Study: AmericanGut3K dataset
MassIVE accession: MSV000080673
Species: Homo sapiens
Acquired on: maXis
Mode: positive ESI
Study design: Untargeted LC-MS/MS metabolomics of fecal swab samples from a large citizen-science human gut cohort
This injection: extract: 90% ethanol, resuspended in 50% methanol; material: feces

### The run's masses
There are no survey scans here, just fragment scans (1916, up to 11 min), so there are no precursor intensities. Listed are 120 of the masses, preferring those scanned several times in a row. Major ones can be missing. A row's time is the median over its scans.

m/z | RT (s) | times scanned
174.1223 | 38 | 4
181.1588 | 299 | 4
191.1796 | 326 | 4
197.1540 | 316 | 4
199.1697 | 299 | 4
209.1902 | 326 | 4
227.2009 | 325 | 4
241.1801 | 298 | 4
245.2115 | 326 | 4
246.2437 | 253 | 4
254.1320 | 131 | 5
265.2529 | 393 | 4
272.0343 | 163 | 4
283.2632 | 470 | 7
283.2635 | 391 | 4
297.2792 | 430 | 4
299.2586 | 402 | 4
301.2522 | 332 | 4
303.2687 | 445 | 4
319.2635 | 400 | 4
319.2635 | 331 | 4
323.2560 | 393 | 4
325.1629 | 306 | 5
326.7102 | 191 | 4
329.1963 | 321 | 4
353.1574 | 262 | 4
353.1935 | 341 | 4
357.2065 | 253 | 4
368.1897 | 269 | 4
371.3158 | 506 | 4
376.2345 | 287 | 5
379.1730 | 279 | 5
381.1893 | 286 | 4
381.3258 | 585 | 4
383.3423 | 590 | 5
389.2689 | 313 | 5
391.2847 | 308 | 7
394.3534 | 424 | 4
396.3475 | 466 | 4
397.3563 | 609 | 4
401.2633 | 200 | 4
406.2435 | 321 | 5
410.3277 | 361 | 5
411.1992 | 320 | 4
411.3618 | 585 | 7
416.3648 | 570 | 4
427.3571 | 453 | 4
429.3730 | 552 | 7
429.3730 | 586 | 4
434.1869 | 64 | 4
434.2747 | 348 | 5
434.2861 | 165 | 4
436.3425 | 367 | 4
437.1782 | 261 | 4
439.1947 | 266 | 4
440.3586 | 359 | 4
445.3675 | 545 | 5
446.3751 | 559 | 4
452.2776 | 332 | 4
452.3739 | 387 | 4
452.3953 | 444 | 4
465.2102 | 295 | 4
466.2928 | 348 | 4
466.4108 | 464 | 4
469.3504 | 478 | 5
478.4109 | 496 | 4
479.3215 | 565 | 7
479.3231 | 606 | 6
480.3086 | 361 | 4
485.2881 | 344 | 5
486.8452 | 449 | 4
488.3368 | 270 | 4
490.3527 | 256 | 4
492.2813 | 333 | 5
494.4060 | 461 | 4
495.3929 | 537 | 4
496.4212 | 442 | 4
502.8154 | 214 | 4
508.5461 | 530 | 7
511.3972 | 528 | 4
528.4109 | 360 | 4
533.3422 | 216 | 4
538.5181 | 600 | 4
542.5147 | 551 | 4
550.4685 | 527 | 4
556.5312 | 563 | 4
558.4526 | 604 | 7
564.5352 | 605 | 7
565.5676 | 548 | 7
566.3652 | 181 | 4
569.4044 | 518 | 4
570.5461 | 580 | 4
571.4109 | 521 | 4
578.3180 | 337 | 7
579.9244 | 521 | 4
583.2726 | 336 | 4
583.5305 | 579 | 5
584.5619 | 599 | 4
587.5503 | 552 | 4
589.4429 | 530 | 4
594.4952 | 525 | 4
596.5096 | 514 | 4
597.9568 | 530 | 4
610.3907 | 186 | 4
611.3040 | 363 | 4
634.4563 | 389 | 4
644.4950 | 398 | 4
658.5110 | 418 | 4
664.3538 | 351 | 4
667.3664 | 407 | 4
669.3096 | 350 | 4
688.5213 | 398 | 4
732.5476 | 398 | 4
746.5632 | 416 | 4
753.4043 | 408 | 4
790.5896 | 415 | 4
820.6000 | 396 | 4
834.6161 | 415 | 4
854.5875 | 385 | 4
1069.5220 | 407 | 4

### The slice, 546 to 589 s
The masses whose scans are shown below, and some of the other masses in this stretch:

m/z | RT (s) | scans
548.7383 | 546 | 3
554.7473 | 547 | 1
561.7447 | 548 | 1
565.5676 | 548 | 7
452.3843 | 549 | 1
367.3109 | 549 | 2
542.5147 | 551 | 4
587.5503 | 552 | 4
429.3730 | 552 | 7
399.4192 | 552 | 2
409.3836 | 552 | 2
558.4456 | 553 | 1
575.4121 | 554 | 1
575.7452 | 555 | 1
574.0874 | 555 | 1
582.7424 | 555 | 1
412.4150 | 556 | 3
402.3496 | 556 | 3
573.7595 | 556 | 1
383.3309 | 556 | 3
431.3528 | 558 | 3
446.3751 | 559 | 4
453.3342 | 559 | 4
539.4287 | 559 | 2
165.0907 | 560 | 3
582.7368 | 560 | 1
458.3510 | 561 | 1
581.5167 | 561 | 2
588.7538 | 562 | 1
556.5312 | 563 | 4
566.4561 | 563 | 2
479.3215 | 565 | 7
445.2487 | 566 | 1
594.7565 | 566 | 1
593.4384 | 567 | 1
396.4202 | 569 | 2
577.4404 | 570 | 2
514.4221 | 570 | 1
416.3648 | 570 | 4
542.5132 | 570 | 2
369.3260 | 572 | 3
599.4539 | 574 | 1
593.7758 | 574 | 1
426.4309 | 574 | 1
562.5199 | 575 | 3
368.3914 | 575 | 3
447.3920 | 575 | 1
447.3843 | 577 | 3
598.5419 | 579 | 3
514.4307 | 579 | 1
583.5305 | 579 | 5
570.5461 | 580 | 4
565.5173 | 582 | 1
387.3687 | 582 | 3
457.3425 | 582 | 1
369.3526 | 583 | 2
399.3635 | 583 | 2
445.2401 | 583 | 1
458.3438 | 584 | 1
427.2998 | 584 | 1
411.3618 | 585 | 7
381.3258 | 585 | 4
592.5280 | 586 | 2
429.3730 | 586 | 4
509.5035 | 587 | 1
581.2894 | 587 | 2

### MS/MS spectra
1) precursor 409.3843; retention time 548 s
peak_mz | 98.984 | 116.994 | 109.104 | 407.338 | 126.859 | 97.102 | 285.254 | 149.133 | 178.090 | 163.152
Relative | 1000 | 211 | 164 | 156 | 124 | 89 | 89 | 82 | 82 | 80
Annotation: Best ion formula, uncertain: C30H49+. A better scan would help confirm this. Much of the strong signal is not assigned to this ion.

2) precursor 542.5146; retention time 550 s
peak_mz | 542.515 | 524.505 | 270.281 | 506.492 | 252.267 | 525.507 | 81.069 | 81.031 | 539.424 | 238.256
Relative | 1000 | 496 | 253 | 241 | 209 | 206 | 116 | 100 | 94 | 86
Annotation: Probably Cer 33:0;O3, C33H67NO4, as [M+H]+. (p = 0.75).
Fragment ions:
  542.515 precursor
  524.505 C33H66NO3+ (loss of H2O)
  506.492 C33H64NO2+ (loss of 2 H2O)
  252.267 C17H34N+
  81.069 C6H9+

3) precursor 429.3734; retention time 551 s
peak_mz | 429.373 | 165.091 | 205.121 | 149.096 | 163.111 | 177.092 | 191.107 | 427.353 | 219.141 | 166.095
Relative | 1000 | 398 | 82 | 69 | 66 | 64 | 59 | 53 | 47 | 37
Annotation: C29H49O2+; most likely C29H48O2 as [M+H]+. No structure assigned. (p = 0.71). Class: Prenol lipids.
Fragment ions:
  429.373 precursor
  191.107 C12H15O2+
  177.092 C11H13O2+
  165.091 C10H13O2+
  163.111 C11H15O+
  149.096 C10H13O+

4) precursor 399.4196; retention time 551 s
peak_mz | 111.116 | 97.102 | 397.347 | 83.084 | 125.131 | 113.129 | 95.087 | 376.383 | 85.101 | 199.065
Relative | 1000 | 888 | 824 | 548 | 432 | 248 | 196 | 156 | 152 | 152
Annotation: Best ion formula, uncertain: C26H55O2+. A better scan would help confirm this.

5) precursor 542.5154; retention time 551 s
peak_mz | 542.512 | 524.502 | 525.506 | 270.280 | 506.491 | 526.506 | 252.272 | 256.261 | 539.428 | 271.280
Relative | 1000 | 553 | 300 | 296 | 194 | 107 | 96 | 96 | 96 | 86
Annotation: A weak lead: Cer 33:0;O3, C33H67NO4, [M+H]+.

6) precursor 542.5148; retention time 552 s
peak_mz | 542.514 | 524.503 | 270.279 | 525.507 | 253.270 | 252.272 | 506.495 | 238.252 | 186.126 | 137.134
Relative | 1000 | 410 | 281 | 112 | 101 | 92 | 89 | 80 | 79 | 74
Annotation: C33H68NO4+; most likely C33H67NO4 as [M+H]+. No structure assigned.

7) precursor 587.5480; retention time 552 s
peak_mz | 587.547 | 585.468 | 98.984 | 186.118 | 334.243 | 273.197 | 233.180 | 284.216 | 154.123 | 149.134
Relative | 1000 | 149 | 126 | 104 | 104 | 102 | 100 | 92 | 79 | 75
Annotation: Best ion formula, uncertain: C36H72N2NaO2+. Another ion of the same compound would help confirm this.

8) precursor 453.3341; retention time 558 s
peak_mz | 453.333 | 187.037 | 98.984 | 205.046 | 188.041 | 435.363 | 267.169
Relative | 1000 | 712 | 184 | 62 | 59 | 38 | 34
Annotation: Best ion formula, uncertain: C28H46NaO3+. (p = 0.58).
Structure candidates for C28H46O3 [M+Na]+, most likely first:
  Cc1c(O)cc2c(c1C=O)OC(C)(CCCC(C)CCCC(C)CCCC(C)C)CC2 (0.11)
  Cc1cc(O)c(C=O)c2c1OC(C)(CCCC(C)CCCC(C)CCCC(C)C)CC2 (0.10)
  CC(=O)c1c(O)ccc2c1OC(C)(CCCC(C)CCCC(C)CCCC(C)C)CC2 (0.06)
  CC(=O)c1cc2c(cc1O)OC(C)(CCCC(C)CCCC(C)CCCC(C)C)CC2 (0.04)
  not listed (0.69)
Fragment ions:
  453.333 precursor
  187.037 C9H8NaO3+

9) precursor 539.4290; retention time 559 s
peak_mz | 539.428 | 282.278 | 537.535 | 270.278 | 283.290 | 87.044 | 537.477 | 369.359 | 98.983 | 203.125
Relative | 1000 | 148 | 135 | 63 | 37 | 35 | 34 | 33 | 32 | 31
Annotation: Best ion formula, uncertain: C32H59O6+. The call may need more than this one scan.

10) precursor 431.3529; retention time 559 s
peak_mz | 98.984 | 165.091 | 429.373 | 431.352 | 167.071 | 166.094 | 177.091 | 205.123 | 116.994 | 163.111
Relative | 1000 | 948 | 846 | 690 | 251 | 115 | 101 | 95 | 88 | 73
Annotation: Best ion formula, uncertain: C28H47O3+. A better scan would help confirm this.

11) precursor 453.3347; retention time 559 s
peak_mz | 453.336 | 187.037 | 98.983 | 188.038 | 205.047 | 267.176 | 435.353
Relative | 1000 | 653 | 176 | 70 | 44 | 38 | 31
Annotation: Best ion formula, uncertain: C28H46NaO3+. (p = 0.58).
Structure candidates for C28H46O3 [M+Na]+, most likely first:
  Cc1c(O)cc2c(c1C=O)OC(C)(CCCC(C)CCCC(C)CCCC(C)C)CC2 (0.11)
  Cc1cc(O)c(C=O)c2c1OC(C)(CCCC(C)CCCC(C)CCCC(C)C)CC2 (0.10)
  CC(=O)c1c(O)ccc2c1OC(C)(CCCC(C)CCCC(C)CCCC(C)C)CC2 (0.06)
  CC(=O)c1cc2c(cc1O)OC(C)(CCCC(C)CCCC(C)CCCC(C)C)CC2 (0.04)
  not listed (0.69)
Fragment ions:
  453.336 precursor
  187.037 C9H8NaO3+

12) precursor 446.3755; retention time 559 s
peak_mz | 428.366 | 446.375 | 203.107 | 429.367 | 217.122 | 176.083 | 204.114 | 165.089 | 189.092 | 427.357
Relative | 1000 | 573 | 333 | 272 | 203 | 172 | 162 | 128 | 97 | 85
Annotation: Mass differences fit H2O to 428.366. Tentative formulas, best first: C25H53NO3P+ 0.13. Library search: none.

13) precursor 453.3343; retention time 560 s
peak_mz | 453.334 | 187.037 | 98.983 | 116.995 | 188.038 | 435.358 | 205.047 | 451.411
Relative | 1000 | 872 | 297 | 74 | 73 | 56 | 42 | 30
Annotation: Best ion formula, uncertain: C23H50O6P+. A better scan would help confirm this. (p = 0.79).
Structure candidates for C23H49O6P [M+H]+, most likely first:
  2,3-dihydroxypropyl icosyl hydrogen phosphate, CCCCCCCCCCCCCCCCCCCCOP(=O)(O)OCC(O)CO (0.32)
  CCC(CC)(CCCCO)CCCCOCCCCC(CC)(CC)COP(=O)(O)O (0.03)
  not listed (0.65)
Fragment ions:
  453.334 precursor
  187.037 C4H12O6P+
  98.983 H4O4P+

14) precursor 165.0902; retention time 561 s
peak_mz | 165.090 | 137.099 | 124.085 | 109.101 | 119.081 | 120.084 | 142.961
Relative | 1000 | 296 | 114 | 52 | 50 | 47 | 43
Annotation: Fragments with one fitting formula: 109.101 C8H13+. No confident formula. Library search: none.

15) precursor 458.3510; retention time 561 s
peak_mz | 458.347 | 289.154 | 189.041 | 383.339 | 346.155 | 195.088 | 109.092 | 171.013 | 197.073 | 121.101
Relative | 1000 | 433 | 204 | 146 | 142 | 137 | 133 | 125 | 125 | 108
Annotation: Fragments with one fitting formula: 121.101 C9H13+. No confident formula. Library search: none.

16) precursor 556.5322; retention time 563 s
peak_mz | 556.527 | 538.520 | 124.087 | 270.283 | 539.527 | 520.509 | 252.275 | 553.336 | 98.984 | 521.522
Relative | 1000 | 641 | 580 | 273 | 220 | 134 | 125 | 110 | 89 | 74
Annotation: The ion is C34H70NO4+. A better scan would help confirm this.

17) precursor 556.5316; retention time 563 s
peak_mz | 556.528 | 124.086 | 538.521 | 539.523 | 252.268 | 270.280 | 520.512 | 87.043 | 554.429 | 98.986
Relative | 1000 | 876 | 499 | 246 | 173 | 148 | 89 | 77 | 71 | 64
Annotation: The ion is C34H70NO4+. A better scan would help confirm this.

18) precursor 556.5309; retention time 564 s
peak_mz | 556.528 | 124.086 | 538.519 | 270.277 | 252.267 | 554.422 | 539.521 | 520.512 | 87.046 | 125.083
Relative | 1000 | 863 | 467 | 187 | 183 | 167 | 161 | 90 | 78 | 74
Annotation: The ion is C34H70NO4+. A better scan would help confirm this.

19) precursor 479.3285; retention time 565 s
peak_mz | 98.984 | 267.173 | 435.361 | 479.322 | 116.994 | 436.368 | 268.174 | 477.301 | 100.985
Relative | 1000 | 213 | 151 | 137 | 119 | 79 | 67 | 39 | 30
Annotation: Tentative formulas, best first: C28H48O4P+ 0.27. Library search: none.

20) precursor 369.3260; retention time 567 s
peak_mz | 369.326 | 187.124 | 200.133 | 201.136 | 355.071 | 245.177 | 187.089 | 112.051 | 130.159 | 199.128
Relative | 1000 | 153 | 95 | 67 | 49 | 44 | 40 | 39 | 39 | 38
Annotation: Best ion formula, uncertain: C25H41N2+. A better scan would help confirm this.

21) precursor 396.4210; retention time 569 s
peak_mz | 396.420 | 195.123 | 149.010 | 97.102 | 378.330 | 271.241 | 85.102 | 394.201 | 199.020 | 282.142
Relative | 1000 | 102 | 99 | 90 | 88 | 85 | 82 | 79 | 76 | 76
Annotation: Best ion formula, uncertain: C26H54NO+. A better scan would help confirm this.

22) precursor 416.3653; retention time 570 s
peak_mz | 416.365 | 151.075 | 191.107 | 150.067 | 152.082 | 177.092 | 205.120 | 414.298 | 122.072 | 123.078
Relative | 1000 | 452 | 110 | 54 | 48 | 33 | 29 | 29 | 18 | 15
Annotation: Fragments with one fitting formula: 152.082 C7H10N3O+. Tentative formulas, best first: C24H51NO2P+ 0.16. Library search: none.

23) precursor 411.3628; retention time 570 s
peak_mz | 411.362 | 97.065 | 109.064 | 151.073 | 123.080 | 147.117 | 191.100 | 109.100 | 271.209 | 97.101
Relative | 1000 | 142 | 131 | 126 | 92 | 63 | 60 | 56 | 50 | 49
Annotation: Best ion formula, uncertain: C29H47O+. A better scan would help confirm this.

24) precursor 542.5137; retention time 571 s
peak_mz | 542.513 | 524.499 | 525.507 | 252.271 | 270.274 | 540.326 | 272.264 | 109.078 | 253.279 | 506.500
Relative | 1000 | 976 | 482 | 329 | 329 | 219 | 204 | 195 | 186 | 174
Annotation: The ion is C33H68NO4+.

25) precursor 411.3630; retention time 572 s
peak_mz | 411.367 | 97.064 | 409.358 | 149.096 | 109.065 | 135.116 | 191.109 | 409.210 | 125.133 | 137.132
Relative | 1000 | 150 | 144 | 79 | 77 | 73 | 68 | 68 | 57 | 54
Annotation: Fragments with one fitting formula: 149.096 C10H13O+, 125.133 C9H17+, 109.065 C7H9O+. No confident formula. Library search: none.

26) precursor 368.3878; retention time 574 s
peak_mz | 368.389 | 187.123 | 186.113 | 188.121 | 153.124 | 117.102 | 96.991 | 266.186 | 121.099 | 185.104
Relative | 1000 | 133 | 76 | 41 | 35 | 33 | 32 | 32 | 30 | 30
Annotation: Best ion formula, uncertain: C24H50NO+. A better scan would help confirm this.

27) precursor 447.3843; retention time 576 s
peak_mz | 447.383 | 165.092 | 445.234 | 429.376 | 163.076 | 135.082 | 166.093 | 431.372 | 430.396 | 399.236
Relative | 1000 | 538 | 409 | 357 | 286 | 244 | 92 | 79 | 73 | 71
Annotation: Best ion formula, uncertain: C29H51O3+.

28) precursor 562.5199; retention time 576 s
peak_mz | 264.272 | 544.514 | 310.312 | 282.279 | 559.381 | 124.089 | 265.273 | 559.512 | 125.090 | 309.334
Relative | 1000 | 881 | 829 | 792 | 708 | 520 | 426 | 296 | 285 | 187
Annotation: Best ion formula, uncertain: C36H68NO3+. A better scan would help confirm this.

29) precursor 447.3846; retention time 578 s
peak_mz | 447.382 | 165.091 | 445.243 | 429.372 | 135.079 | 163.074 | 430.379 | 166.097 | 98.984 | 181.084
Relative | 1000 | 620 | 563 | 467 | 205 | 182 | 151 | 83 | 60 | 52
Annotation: C29H51O3+; most likely C29H50O3 as [M+H]+. No structure assigned. A better scan would help confirm this. (p = 0.74).
Structure candidates for C29H50O3 [M+H]+, most likely first:
  Tocopherylquinone, CC1=C(C)C(=O)C(CCC(C)(O)CCCC(C)CCCC(C)CCCC(C)C)=C(C)C1=O (0.29)
  Cc1c(O)c(C)c2c(c1CO)OC(C)(CCCC(C)CCCC(C)CCCC(C)C)CC2 (0.09)
  13-hydroxy-alpha-tocopherol, Cc1c(C)c2c(c(C)c1O)CCC(C)(CCCC(C)CCCC(C)CCCC(C)CO)O2 (0.05)
  Cc1c(C)c2c(c(C)c1O)CCC(C)(CCCC(C)CC(O)CC(C)CCCC(C)C)O2 (0.05)
  Cc1c(C)c2c(c(C)c1O)CCC(C)(CCCC(C)CCCC(C)CCCC(C)(C)O)O2 (0.03)
  not listed (0.49)
Fragment ions:
  447.382 precursor
  430.379 C29H50O2+•
  429.372 C29H49O2+ (loss of H2O)
  165.091 C10H13O2+
  163.074 C10H11O2+

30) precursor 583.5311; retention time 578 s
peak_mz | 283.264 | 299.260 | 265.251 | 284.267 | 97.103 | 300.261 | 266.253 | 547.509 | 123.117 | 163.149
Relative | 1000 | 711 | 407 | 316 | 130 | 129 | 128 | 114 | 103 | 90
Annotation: C36H71O5+; most likely C36H70O5 as [M+H]+. No structure assigned. (p = 0.91). Class: Fatty Acyls. A better scan would help confirm this.
Structure candidates for C36H70O5 [M+H]+, most likely first:
  12-(12-hydroxyoctadecanoyloxy)octadecanoic acid, CCCCCCC(O)CCCCCCCCCCC(=O)OC(CCCCCC)CCCCCCCCCCC(=O)O (0.11)
  12-(7-hydroxyoctadecanoyloxy)octadecanoic acid, CCCCCCCCCCCC(O)CCCCCC(=O)OC(CCCCCC)CCCCCCCCCCC(=O)O (0.05)
  not listed (0.84)
Fragment ions:
  547.509 C36H67O3+ (loss of 2 H2O)
  283.264 C18H35O2+
  265.251 C18H33O+
  123.117 C9H15+

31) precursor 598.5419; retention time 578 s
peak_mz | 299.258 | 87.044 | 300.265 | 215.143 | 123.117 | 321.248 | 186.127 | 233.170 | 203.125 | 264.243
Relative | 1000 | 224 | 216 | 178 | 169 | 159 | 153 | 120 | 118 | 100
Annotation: C36H72NO5+; most likely C36H68O5 as [M+NH4]+. No structure assigned. A better scan would help confirm this. (p = 0.80).
Fragment ions:
  299.258 C18H35O3+
  215.143 C15H19O+
  186.127 C13H16N+
  123.117 C9H15+
  87.044 C4H7O2+

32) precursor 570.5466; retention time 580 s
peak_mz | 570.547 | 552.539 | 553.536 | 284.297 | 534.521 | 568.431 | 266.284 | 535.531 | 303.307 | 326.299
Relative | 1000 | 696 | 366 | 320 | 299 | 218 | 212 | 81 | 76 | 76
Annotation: Best ion formula, uncertain: C35H72NO4+.

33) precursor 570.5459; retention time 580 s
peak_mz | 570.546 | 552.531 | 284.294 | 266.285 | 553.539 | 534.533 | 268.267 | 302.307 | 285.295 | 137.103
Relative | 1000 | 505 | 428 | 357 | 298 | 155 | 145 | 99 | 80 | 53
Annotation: The ion is C35H72NO4+. A better scan would help confirm this.

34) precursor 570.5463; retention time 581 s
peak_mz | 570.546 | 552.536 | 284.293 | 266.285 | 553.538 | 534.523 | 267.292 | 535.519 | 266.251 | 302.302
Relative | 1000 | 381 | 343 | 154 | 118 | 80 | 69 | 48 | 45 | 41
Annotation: C35H72NO4+; most likely C35H71NO4 as [M+H]+. No structure assigned. (p = 0.92). Class: Sphingolipids. A better scan would help confirm this.
Fragment ions:
  570.546 precursor
  552.536 C35H70NO3+ (loss of H2O)
  534.523 C35H68NO2+ (loss of 2 H2O)
  266.285 C18H36N+

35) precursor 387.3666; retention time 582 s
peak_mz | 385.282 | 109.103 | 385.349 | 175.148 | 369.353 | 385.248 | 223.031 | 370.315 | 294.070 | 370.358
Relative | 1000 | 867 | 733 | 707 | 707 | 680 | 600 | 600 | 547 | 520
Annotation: Best ion formula, uncertain: C24H51OS+. A better scan would help confirm this.

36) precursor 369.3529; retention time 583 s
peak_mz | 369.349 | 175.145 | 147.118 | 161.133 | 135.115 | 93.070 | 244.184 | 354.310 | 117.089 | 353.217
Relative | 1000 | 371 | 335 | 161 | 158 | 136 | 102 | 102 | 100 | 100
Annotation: No confident formula. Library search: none.

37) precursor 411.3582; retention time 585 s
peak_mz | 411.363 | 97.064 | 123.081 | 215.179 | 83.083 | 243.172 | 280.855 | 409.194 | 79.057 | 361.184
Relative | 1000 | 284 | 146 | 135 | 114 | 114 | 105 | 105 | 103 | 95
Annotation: No confident formula. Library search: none.

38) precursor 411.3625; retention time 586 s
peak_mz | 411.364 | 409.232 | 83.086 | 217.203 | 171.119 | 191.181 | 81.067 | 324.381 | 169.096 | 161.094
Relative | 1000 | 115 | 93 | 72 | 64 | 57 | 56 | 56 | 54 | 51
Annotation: The ion is C29H47O+. A better scan would help confirm this.

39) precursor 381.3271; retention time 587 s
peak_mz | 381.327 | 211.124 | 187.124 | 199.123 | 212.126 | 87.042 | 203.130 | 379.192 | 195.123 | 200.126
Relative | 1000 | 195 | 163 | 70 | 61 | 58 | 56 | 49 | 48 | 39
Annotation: No confident formula. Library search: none.

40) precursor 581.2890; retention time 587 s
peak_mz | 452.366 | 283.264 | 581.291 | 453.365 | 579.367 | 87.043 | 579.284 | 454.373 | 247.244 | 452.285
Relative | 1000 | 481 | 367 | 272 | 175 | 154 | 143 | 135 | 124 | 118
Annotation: No confident formula. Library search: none.

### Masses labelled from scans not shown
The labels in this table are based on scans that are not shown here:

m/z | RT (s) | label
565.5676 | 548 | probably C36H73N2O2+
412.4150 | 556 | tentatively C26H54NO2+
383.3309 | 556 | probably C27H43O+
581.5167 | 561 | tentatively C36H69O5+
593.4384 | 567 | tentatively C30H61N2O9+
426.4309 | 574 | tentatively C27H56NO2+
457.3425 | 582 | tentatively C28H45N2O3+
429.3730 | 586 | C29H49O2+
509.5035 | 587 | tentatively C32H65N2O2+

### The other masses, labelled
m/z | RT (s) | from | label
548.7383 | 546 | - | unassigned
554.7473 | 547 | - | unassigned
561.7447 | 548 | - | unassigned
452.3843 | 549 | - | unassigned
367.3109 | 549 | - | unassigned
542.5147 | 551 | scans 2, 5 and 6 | likely Cer 33:0;O3, C33H67NO4 [M+H]+
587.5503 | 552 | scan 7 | tentatively C36H72N2NaO2+
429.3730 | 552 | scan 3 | probably C29H48O2 [M+H]+
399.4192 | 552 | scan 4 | tentatively C26H55O2+
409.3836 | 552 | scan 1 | tentatively C30H49+ (the spectrum may be mixed)
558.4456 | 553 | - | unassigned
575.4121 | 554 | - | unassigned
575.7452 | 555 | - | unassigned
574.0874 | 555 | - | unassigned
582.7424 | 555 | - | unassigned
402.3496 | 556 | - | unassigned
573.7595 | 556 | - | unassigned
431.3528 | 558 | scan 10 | tentatively C28H47O3+
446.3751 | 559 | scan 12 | unassigned
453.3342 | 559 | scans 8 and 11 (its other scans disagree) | tentatively C28H46NaO3+
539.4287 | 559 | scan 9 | tentatively C32H59O6+
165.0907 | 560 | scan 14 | unassigned
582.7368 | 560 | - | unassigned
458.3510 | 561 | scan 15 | unassigned
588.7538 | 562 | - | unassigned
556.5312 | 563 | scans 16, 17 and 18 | probably C34H70NO4+
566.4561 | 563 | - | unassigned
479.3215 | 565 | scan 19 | unassigned
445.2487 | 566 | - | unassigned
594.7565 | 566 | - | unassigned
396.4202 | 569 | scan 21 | tentatively C26H54NO+
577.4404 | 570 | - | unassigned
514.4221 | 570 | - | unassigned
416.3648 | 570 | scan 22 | unassigned
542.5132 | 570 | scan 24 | probably C33H68NO4+
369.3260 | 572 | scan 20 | tentatively C25H41N2+
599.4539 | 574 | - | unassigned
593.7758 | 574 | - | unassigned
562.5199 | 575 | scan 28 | tentatively C36H68NO3+
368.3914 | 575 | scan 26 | tentatively C24H50NO+
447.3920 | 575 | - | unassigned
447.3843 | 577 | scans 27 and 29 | probably C29H50O3 [M+H]+
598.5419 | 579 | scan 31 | probably C36H68O5 [M+NH4]+
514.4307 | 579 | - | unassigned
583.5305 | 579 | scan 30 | probably C36H70O5 [M+H]+
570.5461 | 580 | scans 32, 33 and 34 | probably C35H71NO4 [M+H]+
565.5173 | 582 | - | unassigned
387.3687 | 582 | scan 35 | tentatively C24H51OS+
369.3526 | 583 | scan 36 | unassigned
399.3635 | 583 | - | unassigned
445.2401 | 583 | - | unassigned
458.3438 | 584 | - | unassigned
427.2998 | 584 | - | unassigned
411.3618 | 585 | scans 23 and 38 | tentatively C29H47O+
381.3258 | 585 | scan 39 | unassigned
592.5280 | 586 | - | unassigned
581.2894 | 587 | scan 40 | unassigned